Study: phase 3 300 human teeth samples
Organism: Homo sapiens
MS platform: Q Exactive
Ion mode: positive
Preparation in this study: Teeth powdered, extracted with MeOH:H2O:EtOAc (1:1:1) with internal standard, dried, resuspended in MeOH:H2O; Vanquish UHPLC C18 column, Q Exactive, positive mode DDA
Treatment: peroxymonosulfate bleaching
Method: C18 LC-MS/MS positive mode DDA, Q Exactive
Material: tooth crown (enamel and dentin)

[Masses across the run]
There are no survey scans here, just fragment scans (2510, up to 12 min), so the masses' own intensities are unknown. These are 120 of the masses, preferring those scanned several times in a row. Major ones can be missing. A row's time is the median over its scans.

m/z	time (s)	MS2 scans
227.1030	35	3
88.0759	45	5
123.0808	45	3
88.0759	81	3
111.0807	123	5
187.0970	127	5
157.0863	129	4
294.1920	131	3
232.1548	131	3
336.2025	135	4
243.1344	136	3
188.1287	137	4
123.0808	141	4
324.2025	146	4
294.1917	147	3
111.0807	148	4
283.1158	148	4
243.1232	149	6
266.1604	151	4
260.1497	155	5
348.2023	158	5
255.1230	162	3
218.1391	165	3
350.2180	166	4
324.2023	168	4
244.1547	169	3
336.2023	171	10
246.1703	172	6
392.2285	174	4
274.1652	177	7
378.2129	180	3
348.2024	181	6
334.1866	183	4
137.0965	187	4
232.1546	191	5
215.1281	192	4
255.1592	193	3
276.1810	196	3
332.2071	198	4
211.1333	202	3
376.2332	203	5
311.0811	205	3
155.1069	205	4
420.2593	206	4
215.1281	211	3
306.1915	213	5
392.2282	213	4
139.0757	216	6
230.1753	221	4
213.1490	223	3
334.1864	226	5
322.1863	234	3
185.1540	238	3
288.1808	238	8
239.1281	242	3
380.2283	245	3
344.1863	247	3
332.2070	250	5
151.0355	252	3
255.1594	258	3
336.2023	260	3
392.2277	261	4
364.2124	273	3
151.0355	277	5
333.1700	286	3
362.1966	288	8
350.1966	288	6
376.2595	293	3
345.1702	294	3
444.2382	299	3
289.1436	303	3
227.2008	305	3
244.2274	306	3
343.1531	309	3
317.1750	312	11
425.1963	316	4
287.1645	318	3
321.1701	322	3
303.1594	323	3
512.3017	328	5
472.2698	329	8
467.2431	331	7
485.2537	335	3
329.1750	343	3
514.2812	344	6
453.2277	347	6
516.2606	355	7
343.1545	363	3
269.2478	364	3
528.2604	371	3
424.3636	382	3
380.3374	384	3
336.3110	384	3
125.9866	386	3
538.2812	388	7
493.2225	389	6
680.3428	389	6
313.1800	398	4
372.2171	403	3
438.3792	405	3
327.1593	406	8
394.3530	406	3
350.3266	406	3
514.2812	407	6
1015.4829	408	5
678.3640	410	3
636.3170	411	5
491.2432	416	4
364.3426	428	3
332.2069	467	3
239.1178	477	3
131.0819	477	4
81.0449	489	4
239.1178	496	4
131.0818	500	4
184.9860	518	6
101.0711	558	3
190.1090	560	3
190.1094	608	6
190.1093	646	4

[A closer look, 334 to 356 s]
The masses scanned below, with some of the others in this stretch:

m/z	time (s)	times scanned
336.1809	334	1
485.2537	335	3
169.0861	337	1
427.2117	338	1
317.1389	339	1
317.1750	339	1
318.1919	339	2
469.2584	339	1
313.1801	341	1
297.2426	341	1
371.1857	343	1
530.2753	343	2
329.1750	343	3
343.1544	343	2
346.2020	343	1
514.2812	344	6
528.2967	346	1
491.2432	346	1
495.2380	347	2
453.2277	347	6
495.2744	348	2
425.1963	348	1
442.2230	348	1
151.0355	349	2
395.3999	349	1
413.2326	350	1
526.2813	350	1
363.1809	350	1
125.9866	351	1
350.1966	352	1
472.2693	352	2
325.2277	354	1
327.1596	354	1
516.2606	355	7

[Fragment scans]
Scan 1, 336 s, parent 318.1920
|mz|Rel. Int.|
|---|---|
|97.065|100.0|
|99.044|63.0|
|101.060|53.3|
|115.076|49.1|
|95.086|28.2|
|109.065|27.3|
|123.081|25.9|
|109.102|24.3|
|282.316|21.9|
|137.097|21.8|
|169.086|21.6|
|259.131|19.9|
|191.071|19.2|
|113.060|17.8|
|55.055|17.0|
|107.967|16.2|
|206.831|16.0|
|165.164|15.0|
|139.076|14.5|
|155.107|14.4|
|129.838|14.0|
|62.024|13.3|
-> Ion C15H28NO6+, likely [M+NH4]+ of C15H24O6; structure open.
Possible structures for C15H24O6 [M+NH4]+ (probability): CC=COC1C(C2COC(C)(C)O2)OC2OC(C)(C)OC21 0.11 | not listed 0.89
Peaks: 55.055 = C4H7+ | 95.086 = C7H11+ | 97.065 = C6H9O+ | 99.044 = C5H7O2+ | 101.060 = C5H9O2+ | 109.065 = C7H9O+ | 109.102 = C8H13+ | 113.060 = C6H9O2+ | 115.076 = C6H11O2+ | 137.097 = C9H13O+ | 139.076 = C8H11O2+ | 155.107 = C9H15O2+ | 165.164 = C12H21+ | 169.086 = C9H13O3+

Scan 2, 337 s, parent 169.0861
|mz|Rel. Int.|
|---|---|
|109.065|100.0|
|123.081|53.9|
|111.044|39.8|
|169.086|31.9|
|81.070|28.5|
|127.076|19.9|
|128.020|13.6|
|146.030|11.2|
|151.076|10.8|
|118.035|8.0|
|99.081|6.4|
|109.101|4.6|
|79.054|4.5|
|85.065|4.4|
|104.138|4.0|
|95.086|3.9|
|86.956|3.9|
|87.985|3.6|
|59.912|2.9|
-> Composition C9H13O3+; not identified further.
Peaks: 79.054 = C6H7+ loss of C3H6O3 | 81.070 = C6H9+ loss of C3H4O3 | 85.065 = C5H9O+ loss of C4H4O2 | 99.081 = C6H11O+ loss of C3H2O2 | 109.065 = C7H9O+ loss of C2H4O2 | 111.044 = C6H7O2+ loss of C3H6O | 127.076 = C7H11O2+ loss of C2H2O | 151.076 = C9H11O2+ loss of H2O | 169.086 = C9H13O3+ (precursor)

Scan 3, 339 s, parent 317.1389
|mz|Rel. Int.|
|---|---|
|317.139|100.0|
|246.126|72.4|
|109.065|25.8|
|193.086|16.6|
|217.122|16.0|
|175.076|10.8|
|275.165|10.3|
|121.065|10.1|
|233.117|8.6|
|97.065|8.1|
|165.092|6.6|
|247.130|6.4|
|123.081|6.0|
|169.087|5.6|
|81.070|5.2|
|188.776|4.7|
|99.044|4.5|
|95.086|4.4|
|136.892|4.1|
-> Ion formula probably C18H21O5+.
Peaks: 81.070 = C6H9+ | 95.086 = C7H11+ | 97.065 = C6H9O+ | 99.044 = C5H7O2+ | 109.065 = C7H9O+ | 121.065 = C8H9O+ | 165.092 = C10H13O2+ | 169.087 = C9H13O3+ | 175.076 = C11H11O2+ | 193.086 = C11H13O3+ | 217.122 = C14H17O2+ | 233.117 = C14H17O3+ loss of C4H4O2 | 246.126 = C15H18O3+• | 317.139 = C18H21O5+ (precursor)

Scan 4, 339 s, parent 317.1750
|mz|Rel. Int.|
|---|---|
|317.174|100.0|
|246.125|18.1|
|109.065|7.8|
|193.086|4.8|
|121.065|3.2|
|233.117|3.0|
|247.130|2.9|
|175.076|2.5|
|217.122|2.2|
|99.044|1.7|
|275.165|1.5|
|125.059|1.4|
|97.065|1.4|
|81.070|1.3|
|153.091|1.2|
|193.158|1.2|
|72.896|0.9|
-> Ion C19H25O4+, likely [M+H]+ of C19H24O4; structure open.
Peaks: 81.070 = C6H9+ | 97.065 = C6H9O+ | 99.044 = C5H7O2+ | 109.065 = C7H9O+ | 121.065 = C8H9O+ | 125.059 = C7H9O2+ | 153.091 = C9H13O2+ | 175.076 = C11H11O2+ | 193.086 = C11H13O3+ | 217.122 = C14H17O2+ | 233.117 = C14H17O3+ loss of C5H8O | 246.125 = C15H18O3+• | 275.165 = C17H23O3+ loss of C2H2O | 317.174 = C19H25O4+ (precursor)

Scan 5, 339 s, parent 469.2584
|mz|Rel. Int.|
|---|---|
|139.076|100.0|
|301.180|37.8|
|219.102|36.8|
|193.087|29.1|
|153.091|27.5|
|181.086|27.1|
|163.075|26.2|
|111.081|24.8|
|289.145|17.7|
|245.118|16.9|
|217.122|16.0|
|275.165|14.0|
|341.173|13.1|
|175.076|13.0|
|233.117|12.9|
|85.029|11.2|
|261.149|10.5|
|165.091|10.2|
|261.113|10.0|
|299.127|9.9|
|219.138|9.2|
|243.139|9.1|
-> Ion formula probably C28H37O6+. A better scan would help confirm this.
Peaks: 85.029 = C4H5O2+ | 111.081 = C7H11O+ | 139.076 = C8H11O2+ | 153.091 = C9H13O2+ | 163.075 = C10H11O2+ | 165.091 = C10H13O2+ | 175.076 = C11H11O2+ | 181.086 = C10H13O3+ | 193.087 = C11H13O3+ | 219.102 = C13H15O3+ | 219.138 = C14H19O2+ | 233.117 = C14H17O3+ | 243.139 = C16H19O2+ | 245.118 = C15H17O3+ | 261.113 = C15H17O4+ | 261.149 = C16H21O3+ | 275.165 = C17H23O3+ | 289.145 = C17H21O4+ | 301.180 = C19H25O3+

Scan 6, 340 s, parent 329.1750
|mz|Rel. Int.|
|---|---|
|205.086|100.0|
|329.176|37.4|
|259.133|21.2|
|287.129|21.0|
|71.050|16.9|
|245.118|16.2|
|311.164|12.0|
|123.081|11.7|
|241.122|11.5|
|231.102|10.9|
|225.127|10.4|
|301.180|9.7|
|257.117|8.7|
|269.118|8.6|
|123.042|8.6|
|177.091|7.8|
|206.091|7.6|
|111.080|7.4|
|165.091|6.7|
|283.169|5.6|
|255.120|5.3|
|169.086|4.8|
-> Composition C20H25O4+; not identified further.
Peaks: 71.050 = C4H7O+ | 111.080 = C7H11O+ | 165.091 = C10H13O2+ | 169.086 = C9H13O3+ | 177.091 = C11H13O2+ | 205.086 = C12H13O3+ | 225.127 = C16H17O+ | 231.102 = C14H15O3+ loss of C6H10O | 241.122 = C16H17O2+ loss of C4H8O2 | 245.118 = C15H17O3+ loss of C5H8O | 257.117 = C16H17O3+ loss of C4H8O | 259.133 = C16H19O3+ loss of C4H6O | 269.118 = C17H17O3+ loss of C3H8O | 283.169 = C19H23O2+ loss of CH2O2 | 287.129 = C17H19O4+ loss of C3H6 | 301.180 = C19H25O3+ loss of CO | 329.176 = C20H25O4+ (precursor)

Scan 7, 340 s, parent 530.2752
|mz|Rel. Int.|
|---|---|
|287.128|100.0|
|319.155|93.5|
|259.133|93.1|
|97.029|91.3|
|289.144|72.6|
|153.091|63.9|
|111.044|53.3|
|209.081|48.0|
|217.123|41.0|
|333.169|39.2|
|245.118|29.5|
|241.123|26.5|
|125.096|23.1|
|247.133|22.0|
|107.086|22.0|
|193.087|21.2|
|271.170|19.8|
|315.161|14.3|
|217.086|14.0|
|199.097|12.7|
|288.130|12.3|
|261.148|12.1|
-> Ion formula probably C29H40NO8+.
Peaks: 97.029 = C5H5O2+ | 107.086 = C8H11+ | 111.044 = C6H7O2+ | 125.096 = C8H13O+ | 153.091 = C9H13O2+ | 193.087 = C11H13O3+ | 199.097 = C10H15O4+ | 209.081 = C11H13O4+ | 217.086 = C13H13O3+ | 217.123 = C14H17O2+ | 241.123 = C16H17O2+ | 245.118 = C15H17O3+ | 247.133 = C15H19O3+ | 259.133 = C16H19O3+ | 271.170 = C18H23O2+ | 287.128 = C17H19O4+ | 289.144 = C17H21O4+ | 315.161 = C19H23O4+ | 319.155 = C18H23O5+ | 333.169 = C19H25O5+

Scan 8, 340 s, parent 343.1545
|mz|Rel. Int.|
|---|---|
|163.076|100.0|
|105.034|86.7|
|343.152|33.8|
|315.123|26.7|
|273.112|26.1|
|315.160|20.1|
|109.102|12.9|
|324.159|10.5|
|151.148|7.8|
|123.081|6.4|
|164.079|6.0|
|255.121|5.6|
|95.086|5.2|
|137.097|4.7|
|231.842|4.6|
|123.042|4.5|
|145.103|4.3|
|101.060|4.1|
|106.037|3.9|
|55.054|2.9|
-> Composition C20H23O5+; not identified further. Likely class: Benzene and substituted derivatives.
Peaks: 95.086 = C7H11+ | 101.060 = C5H9O2+ | 105.034 = C7H5O+ | 109.102 = C8H13+ | 137.097 = C9H13O+ | 163.076 = C10H11O2+ | 273.112 = C16H17O4+ loss of C4H6O | 315.123 = C18H19O5+ loss of C2H4 | 315.160 = C19H23O4+ loss of CO | 343.152 = C20H23O5+ (precursor)

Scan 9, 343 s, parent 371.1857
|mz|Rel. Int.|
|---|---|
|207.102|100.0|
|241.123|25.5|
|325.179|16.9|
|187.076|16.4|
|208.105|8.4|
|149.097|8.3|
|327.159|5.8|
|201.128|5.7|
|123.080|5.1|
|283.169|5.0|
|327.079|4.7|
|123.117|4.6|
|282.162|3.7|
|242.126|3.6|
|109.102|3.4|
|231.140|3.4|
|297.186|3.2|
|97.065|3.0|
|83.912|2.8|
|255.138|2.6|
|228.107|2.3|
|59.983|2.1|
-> Composition C22H27O5+; not identified further.
Peaks: 123.117 = C9H15+ | 149.097 = C10H13O+ | 187.076 = C12H11O2+ | 201.128 = C14H17O+ | 207.102 = C12H15O3+ | 241.123 = C16H17O2+ | 283.169 = C19H23O2+ loss of C3H4O3 | 327.159 = C20H23O4+ loss of C2H4O

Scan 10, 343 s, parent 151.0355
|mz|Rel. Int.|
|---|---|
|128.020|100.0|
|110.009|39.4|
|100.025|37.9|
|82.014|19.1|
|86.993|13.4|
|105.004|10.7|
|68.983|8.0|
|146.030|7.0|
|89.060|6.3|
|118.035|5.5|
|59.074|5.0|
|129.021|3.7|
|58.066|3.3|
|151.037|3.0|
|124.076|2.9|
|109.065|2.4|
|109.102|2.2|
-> Likely magnesium adduct ion: MgC5H7N2O2+.

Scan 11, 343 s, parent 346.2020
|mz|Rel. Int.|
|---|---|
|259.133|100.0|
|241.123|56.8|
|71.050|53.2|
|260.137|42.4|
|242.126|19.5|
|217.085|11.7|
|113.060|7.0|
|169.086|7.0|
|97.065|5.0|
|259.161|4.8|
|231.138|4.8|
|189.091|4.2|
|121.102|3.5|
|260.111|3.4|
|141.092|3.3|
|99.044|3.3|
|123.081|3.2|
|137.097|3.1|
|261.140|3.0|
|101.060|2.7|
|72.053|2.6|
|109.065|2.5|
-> Ion formula probably C20H28NO4+.
Possible structures for C20H24O4 [M+NH4]+ (probability): (4-butanoyloxy-2,3-dimethylnaphthalen-1-yl) butanoate, CCCC(=O)Oc1c(C)c(C)c(OC(=O)CCC)c2ccccc12 0.07 | Cc1c(C)c(OC(=O)C(C)C)c2ccccc2c1OC(=O)C(C)C 0.06 | CCc1cc(OC(=O)C(C)C)c2ccccc2c1OC(=O)C(C)C 0.03 | not listed 0.84
Peaks: 71.050 = C4H7O+ | 97.065 = C6H9O+ | 113.060 = C6H9O2+ | 169.086 = C9H13O3+ | 189.091 = C12H13O2+ | 231.138 = C15H19O2+ | 241.123 = C16H17O2+ | 259.133 = C16H19O3+ loss of C4H9NO

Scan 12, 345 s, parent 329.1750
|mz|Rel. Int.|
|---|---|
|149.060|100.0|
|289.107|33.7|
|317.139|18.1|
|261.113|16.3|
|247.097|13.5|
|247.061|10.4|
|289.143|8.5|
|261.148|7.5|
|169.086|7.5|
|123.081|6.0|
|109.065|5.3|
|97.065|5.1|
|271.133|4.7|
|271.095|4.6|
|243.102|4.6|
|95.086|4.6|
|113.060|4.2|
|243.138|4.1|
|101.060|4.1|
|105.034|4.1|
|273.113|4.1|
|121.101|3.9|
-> Composition C20H25O4+; not identified further.
Peaks: 95.086 = C7H11+ | 97.065 = C6H9O+ | 101.060 = C5H9O2+ | 105.034 = C7H5O+ | 109.065 = C7H9O+ | 113.060 = C6H9O2+ | 149.060 = C9H9O2+ | 169.086 = C9H13O3+ | 243.102 = C15H15O3+ loss of C5H10O | 243.138 = C16H19O2+ loss of C4H6O2 | 247.097 = C14H15O4+ loss of C6H10 | 261.113 = C15H17O4+ loss of C5H8 | 261.148 = C16H21O3+ loss of C4H4O | 271.133 = C17H19O3+ loss of C3H6O | 273.113 = C16H17O4+ loss of C4H8 | 289.143 = C17H21O4+ loss of C3H4

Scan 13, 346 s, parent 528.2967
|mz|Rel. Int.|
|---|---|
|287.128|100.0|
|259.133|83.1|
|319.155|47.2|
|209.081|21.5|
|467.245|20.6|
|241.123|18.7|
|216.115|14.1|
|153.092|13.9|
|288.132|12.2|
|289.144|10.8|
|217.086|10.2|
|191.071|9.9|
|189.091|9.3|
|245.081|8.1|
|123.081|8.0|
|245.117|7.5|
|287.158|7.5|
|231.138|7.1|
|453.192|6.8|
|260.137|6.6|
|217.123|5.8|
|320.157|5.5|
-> Candidate ion formulas, none certain: C30H42NO7+ 0.80. Under C30H42NO7+: assigned product ions: 467.245 C28H35O6+, 319.155 C18H23O5+, 289.144 C17H21O4+, 287.128 C17H19O4+, 259.133 C16H19O3+, 245.117 C15H17O3+, 245.081 C14H13O4+, 241.123 C16H17O2+, 231.138 C15H19O2+, 217.123 C14H17O2+, 217.086 C13H13O3+, 209.081 C11H13O4+, 191.071 C11H11O3+, 189.091 C12H13O2+, 153.092 C9H13O2+. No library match.

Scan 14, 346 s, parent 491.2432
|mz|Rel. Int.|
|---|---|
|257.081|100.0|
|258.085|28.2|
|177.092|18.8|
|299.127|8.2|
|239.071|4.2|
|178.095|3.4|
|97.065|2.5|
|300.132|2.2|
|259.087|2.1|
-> Ion C30H35O6+, likely [M+H]+ of C30H34O6; structure open.
Peaks: 177.092 = C11H13O2+ | 239.071 = C15H11O3+ | 257.081 = C15H13O4+

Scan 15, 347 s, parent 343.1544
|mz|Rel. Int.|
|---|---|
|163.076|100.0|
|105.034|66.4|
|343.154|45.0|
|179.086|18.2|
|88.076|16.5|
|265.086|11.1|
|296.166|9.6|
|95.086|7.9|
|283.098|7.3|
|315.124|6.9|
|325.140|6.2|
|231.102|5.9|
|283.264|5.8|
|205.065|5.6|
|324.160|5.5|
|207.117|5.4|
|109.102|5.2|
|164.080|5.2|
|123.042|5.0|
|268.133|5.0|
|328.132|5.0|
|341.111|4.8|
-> Composition C20H23O5+; not identified further.
Peaks: 95.086 = C7H11+ | 105.034 = C7H5O+ | 109.102 = C8H13+ | 163.076 = C10H11O2+ | 179.086 = C14H11+ | 207.117 = C16H15+ | 231.102 = C14H15O3+ | 265.086 = C17H13O3+ | 283.098 = C17H15O4+ loss of C3H8O | 315.124 = C18H19O5+ loss of C2H4 | 343.154 = C20H23O5+ (precursor)

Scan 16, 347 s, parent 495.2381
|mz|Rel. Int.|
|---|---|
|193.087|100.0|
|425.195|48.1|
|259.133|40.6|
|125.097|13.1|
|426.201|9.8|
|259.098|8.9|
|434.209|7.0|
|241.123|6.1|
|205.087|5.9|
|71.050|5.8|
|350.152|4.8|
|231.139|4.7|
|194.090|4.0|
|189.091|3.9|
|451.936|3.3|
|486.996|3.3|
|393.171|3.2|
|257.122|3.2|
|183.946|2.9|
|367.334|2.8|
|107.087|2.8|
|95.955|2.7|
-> Level 4: C29H35O7+.
Peaks: 71.050 = C4H7O+ | 125.097 = C8H13O+ | 193.087 = C11H13O3+ | 205.087 = C12H13O3+ | 231.139 = C15H19O2+ | 241.123 = C16H17O2+ | 259.098 = C15H15O4+ | 259.133 = C16H19O3+ | 425.195 = C25H29O6+ loss of C4H6O

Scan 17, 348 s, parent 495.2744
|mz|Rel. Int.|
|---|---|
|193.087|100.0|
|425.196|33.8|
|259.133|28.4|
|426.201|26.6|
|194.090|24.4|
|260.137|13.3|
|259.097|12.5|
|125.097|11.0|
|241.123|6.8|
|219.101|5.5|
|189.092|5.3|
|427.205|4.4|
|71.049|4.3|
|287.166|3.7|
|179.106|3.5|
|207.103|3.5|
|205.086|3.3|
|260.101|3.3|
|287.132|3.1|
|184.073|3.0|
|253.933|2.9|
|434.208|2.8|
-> Ion formula probably C30H39O6+. Another ion of the same compound would help confirm this.
Peaks: 71.049 = C4H7O+ | 125.097 = C8H13O+ | 189.092 = C12H13O2+ | 193.087 = C11H13O3+ | 241.123 = C16H17O2+ | 259.097 = C15H15O4+ | 259.133 = C16H19O3+ | 425.196 = C25H29O6+ loss of C5H10

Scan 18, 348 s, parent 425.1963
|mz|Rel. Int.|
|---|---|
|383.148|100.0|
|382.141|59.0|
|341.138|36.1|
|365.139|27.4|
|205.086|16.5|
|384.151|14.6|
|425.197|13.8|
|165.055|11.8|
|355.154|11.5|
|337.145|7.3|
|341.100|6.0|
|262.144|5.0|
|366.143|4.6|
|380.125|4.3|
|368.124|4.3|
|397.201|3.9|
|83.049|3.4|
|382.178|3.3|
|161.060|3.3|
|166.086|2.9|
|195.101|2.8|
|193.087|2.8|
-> Ion formula probably C25H29O6+.
Peaks: 165.055 = C9H9O3+ | 205.086 = C12H13O3+ | 337.145 = C21H21O4+ loss of C4H8O2 | 341.138 = C20H21O5+ loss of C5H8O | 355.154 = C21H23O5+ loss of C4H6O | 365.139 = C22H21O5+ loss of C3H8O | 382.141 = C22H22O6+• | 425.197 = C25H29O6+ (precursor)

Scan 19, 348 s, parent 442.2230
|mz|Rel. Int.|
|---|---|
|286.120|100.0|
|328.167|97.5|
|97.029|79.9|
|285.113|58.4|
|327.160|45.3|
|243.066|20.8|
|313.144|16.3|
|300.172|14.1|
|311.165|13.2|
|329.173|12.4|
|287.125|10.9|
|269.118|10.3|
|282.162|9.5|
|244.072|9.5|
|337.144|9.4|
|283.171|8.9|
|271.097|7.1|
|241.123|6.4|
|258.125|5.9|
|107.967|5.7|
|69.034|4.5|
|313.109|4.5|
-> Ion C25H32NO6+, likely [M+NH4]+ of C25H28O6; structure open.
Peaks: 69.034 = C4H5O+ | 97.029 = C5H5O2+ | 241.123 = C16H17O2+ | 243.066 = C14H11O4+ | 269.118 = C17H17O3+ | 271.097 = C16H15O4+ | 283.171 = C19H23O2+ | 285.113 = C17H17O4+ | 286.120 = C17H18O4+• | 300.172 = C19H24O3+• | 311.165 = C20H23O3+ | 313.144 = C19H21O4+ | 327.160 = C20H23O4+ | 328.167 = C20H24O4+• | 337.144 = C21H21O4+

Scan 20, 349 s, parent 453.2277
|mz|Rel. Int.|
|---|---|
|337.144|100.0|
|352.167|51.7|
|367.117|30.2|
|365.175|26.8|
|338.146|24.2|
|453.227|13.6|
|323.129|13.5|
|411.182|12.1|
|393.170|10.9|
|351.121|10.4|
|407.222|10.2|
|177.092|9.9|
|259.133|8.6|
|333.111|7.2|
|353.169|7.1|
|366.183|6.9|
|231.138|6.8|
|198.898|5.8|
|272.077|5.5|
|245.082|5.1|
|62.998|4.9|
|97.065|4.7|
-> Composition C27H33O6+; not identified further.
Peaks: 97.065 = C6H9O+ | 177.092 = C11H13O2+ | 231.138 = C15H19O2+ | 245.082 = C14H13O4+ | 259.133 = C16H19O3+ | 323.129 = C20H19O4+ | 337.144 = C21H21O4+ | 352.167 = C22H24O4+• | 365.175 = C23H25O4+ loss of C4H8O2 | 367.117 = C21H19O6+ loss of C6H14 | 393.170 = C24H25O5+ loss of C3H8O | 407.222 = C26H31O4+ loss of CH2O2 | 411.182 = C24H27O6+ loss of C3H6 | 453.227 = C27H33O6+ (precursor)

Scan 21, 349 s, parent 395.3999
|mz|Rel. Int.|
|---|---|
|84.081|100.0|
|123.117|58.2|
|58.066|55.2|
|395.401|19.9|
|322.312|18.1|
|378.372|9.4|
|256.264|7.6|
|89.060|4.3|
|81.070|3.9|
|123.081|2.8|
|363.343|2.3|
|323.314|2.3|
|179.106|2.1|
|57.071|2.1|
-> [M+H]+ of C25H50N2O; probably N-(2,2,6,6-tetramethylpiperidin-4-yl)hexadecanamide, CCCCCCCCCCCCCCCC(=O)NC1CC(C)(C)NC(C)(C)C1 or a near isomer. Likely class: Fatty Acyls.
Peaks: 58.066 = C3H8N+ | 84.081 = C5H10N+ | 123.117 = C9H15+ | 256.264 = C16H34NO+ | 322.312 = C21H40NO+ loss of C4H11N | 395.401 = C25H51N2O+ (precursor)

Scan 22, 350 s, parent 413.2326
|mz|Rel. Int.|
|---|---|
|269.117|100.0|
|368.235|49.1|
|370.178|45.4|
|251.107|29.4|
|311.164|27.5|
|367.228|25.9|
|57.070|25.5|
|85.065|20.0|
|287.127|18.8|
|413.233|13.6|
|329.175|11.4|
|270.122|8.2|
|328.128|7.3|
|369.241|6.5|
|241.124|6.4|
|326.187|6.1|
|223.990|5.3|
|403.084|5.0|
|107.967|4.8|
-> Composition C25H33O5+; not identified further.
Peaks: 57.070 = C4H9+ | 85.065 = C5H9O+ | 241.124 = C16H17O2+ | 251.107 = C17H15O2+ | 269.117 = C17H17O3+ | 311.164 = C20H23O3+ | 329.175 = C20H25O4+ loss of C5H8O | 367.228 = C24H31O3+ loss of CH2O2 | 368.235 = C24H32O3+• | 370.178 = C22H26O5+• | 413.233 = C25H33O5+ (precursor)

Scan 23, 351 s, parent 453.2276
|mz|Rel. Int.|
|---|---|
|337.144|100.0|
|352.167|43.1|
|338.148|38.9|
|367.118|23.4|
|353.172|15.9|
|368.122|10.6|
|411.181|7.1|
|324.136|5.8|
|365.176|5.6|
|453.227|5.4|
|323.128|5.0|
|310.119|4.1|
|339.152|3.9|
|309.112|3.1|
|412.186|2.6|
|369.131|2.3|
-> Ion C27H33O6+, likely [M+H]+ of C27H32O6; structure open.
Peaks: 323.128 = C20H19O4+ | 337.144 = C21H21O4+ | 352.167 = C22H24O4+• | 365.176 = C23H25O4+ loss of C4H8O2 | 367.118 = C21H19O6+ loss of C6H14 | 411.181 = C24H27O6+ loss of C3H6 | 453.227 = C27H33O6+ (precursor)

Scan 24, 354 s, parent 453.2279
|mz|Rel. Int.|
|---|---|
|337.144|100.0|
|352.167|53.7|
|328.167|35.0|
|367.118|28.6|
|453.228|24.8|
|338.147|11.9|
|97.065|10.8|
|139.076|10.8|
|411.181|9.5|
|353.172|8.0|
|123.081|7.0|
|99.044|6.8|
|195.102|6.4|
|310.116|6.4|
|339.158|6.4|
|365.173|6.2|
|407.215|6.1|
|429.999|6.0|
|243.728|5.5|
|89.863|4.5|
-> Composition C27H33O6+; not identified further.
Peaks: 97.065 = C6H9O+ | 99.044 = C5H7O2+ | 139.076 = C8H11O2+ | 195.102 = C11H15O3+ | 328.167 = C20H24O4+• | 337.144 = C21H21O4+ | 352.167 = C22H24O4+• | 367.118 = C21H19O6+ loss of C6H14 | 411.181 = C24H27O6+ loss of C3H6 | 453.228 = C27H33O6+ (precursor)

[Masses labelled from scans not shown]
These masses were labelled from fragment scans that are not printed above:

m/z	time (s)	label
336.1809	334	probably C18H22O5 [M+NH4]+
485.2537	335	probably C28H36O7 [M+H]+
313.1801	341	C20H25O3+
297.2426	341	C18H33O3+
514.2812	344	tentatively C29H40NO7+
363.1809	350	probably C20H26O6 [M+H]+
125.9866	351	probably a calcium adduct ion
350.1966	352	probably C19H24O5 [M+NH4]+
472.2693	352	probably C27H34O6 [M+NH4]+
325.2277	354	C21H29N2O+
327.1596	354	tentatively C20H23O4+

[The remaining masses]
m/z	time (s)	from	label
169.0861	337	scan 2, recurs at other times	C9H13O3+ (perhaps background, or a peak's tail)
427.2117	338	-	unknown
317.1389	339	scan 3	tentatively C18H21O5+
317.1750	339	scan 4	probably C19H24O4 [M+H]+
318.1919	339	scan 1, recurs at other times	probably C15H24O6 [M+NH4]+ (perhaps background, or a peak's tail)
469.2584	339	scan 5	tentatively C28H37O6+
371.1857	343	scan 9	C22H27O5+
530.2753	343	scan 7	tentatively C29H40NO8+
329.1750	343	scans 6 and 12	C20H25O4+
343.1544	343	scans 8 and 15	C20H23O5+
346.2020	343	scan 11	tentatively C20H28NO4+
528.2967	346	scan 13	unknown
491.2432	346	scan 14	probably C30H34O6 [M+H]+
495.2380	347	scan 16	C29H35O7+
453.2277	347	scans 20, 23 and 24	probably C27H32O6 [M+H]+
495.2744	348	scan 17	tentatively C30H39O6+
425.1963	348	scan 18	tentatively C25H29O6+
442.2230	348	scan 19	probably C25H28O6 [M+NH4]+
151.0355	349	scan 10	probably a magnesium adduct ion
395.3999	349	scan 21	likely N-(2,2,6,6-tetramethylpiperidin-4-yl)hexadecanamide or an isomer, C25H50N2O [M+H]+, usually a lab contaminant
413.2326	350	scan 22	C25H33O5+
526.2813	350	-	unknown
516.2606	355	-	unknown